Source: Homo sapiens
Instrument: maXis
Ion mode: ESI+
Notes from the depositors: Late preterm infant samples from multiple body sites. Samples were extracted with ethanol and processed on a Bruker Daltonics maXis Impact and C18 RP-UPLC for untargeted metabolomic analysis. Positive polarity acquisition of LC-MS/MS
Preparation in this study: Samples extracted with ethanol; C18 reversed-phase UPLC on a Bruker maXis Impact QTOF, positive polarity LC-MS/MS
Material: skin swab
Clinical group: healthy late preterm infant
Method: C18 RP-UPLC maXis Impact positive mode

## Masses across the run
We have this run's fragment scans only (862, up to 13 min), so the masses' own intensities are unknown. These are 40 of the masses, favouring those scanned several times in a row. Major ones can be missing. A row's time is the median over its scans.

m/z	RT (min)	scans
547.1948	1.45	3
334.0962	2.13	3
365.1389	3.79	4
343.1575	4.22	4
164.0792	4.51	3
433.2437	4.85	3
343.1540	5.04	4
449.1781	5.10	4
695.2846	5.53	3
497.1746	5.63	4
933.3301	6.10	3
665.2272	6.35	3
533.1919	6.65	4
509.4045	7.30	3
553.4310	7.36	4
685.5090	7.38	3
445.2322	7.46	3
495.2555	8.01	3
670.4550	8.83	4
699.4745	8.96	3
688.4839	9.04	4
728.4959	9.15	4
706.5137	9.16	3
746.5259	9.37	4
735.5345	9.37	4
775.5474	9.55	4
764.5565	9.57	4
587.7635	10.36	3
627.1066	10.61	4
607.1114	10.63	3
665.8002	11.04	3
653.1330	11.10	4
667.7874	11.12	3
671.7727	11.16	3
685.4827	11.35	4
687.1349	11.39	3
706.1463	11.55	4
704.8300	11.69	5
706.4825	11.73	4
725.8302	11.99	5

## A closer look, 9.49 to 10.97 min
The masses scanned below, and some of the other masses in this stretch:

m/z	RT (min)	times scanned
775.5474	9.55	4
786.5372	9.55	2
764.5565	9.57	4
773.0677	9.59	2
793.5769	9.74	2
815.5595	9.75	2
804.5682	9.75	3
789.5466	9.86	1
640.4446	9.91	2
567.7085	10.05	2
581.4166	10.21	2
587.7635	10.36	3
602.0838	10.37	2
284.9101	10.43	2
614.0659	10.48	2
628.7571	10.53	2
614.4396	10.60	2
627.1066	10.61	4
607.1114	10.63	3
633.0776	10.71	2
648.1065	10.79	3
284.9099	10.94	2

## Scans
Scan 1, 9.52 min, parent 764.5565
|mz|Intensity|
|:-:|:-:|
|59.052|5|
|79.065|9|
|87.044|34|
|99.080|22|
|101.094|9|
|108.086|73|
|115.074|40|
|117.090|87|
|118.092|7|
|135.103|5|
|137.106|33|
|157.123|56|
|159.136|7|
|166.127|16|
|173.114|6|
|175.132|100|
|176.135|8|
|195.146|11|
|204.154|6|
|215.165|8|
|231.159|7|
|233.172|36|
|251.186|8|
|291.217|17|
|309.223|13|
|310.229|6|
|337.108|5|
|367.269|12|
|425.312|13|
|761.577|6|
Tentative composition C44H79NO7P+. A better scan would help confirm this.
Peak assignments: m/z 87.044 C4H7O2+; m/z 99.080 C6H11O+; m/z 115.074 C6H11O2+; m/z 117.090 C6H13O2+; m/z 135.103 C6H15O3+; m/z 157.123 C9H17O2+; m/z 175.132 C9H19O3+; m/z 215.165 C12H23O3+; m/z 231.159 C12H23O4+; m/z 233.172 C12H25O4+; m/z 309.223 C22H29O+

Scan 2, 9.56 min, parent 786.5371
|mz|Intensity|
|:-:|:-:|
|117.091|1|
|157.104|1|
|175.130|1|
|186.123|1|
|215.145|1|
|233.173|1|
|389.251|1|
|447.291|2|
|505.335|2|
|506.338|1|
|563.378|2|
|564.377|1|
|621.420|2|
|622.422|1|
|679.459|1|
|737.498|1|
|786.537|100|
Tentative composition C44H78NNaO7P+. Another ion of the same compound would help confirm this.
Peak assignments: m/z 117.091 C6H13O2+; m/z 215.145 C15H19O+; m/z 233.173 C12H25O4+; m/z 786.537 C44H78NNaO7P+ precursor

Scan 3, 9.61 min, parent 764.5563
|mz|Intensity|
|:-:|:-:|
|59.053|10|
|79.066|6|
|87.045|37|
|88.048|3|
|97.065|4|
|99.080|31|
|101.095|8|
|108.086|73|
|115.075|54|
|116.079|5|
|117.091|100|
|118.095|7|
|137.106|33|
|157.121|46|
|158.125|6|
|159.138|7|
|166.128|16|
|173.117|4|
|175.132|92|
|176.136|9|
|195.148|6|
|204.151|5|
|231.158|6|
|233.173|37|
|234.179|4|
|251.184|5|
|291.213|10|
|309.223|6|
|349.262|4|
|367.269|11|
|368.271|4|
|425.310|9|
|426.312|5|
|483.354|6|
Tentative composition C44H79NO7P+. A better scan would help confirm this.
Peak assignments: m/z 87.045 C4H7O2+; m/z 99.080 C6H11O+; m/z 101.095 C6H13O+; m/z 115.075 C6H11O2+; m/z 117.091 C6H13O2+; m/z 157.121 C9H17O2+; m/z 159.138 C9H19O2+; m/z 173.117 C9H17O3+; m/z 175.132 C9H19O3+; m/z 231.158 C12H23O4+; m/z 233.173 C12H25O4+; m/z 291.213 C22H27+; m/z 309.223 C22H29O+

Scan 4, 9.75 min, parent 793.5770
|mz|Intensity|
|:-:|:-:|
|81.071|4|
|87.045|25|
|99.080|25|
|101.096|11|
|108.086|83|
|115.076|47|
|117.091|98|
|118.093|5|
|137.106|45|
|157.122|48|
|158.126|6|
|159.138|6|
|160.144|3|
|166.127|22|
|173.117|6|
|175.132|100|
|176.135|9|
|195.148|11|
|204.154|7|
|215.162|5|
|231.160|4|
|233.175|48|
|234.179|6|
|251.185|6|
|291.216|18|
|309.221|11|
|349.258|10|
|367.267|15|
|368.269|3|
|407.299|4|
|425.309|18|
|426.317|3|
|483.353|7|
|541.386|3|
Tentative composition C46H82O8P+. Another ion of the same compound would help confirm this.
Peak assignments: m/z 87.045 C4H7O2+; m/z 99.080 C6H11O+; m/z 101.096 C6H13O+; m/z 115.076 C6H11O2+; m/z 117.091 C6H13O2+; m/z 157.122 C9H17O2+; m/z 159.138 C9H19O2+; m/z 173.117 C9H17O3+; m/z 175.132 C9H19O3+; m/z 215.162 C12H23O3+; m/z 231.160 C12H23O4+; m/z 233.175 C12H25O4+; m/z 251.185 C12H27O5+; m/z 291.216 C15H31O5+

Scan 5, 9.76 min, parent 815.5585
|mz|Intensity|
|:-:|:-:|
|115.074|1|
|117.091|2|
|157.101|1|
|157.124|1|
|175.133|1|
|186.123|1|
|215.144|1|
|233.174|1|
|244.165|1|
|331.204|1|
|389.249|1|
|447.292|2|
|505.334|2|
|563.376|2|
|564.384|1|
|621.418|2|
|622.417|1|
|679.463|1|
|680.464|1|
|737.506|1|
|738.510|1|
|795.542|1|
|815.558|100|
Tentative composition C46H81NaO8P+. Another ion of the same compound would help confirm this.
Peak assignments: m/z 115.074 C6H11O2+; m/z 117.091 C6H13O2+; m/z 157.101 C12H13+; m/z 157.124 C9H17O2+; m/z 175.133 C9H19O3+; m/z 215.144 C15H19O+; m/z 233.174 C12H25O4+; m/z 737.506 C40H75NaO8P+ (loss of C6H6); m/z 815.558 C46H81NaO8P+ precursor

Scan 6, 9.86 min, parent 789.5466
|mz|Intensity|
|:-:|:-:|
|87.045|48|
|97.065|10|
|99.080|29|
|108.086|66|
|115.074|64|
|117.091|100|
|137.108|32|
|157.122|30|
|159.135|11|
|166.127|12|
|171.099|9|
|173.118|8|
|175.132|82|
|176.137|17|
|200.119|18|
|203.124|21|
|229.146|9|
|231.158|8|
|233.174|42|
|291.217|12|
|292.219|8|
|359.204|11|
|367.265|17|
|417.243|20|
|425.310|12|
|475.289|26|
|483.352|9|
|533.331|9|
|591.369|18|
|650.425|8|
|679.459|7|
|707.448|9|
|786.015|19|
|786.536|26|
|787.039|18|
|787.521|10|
Small ions: 137.108 C8H13N2+, 87.045 C4H7O2+.

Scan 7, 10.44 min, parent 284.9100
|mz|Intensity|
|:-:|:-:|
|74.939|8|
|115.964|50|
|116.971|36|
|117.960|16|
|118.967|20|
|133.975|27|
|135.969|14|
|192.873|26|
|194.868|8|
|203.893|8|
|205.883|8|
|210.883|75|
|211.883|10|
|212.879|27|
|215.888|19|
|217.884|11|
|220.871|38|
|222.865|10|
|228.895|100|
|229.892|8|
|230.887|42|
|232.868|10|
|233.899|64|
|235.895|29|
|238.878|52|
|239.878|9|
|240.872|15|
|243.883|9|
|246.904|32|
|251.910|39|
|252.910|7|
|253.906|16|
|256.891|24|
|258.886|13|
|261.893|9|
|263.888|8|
Likely inorganic or metal-containing ion.

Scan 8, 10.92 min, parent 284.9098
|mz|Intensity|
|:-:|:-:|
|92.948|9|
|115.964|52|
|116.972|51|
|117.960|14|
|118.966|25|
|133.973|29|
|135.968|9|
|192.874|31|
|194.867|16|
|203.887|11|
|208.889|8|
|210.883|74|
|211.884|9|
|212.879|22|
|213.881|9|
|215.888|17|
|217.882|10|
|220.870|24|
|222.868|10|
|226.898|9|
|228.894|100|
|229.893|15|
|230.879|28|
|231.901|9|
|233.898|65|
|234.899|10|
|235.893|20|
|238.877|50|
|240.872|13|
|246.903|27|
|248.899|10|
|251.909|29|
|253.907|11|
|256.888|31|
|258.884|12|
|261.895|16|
Likely inorganic or metal-containing ion.

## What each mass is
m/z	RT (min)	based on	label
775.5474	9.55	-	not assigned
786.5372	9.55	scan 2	tentatively C44H78NNaO7P+
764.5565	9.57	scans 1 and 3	tentatively C44H79NO7P+
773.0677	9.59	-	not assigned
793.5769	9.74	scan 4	tentatively C46H82O8P+
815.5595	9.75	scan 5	tentatively C46H81NaO8P+
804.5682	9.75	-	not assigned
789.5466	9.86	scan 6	not assigned
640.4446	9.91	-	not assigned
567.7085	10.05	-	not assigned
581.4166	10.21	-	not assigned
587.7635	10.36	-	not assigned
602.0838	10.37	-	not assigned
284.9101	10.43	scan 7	probably an inorganic or metal-containing ion
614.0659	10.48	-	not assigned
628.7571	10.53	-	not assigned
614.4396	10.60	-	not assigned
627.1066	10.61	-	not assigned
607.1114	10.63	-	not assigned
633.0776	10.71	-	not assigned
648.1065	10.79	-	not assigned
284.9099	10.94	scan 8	probably an inorganic or metal-containing ion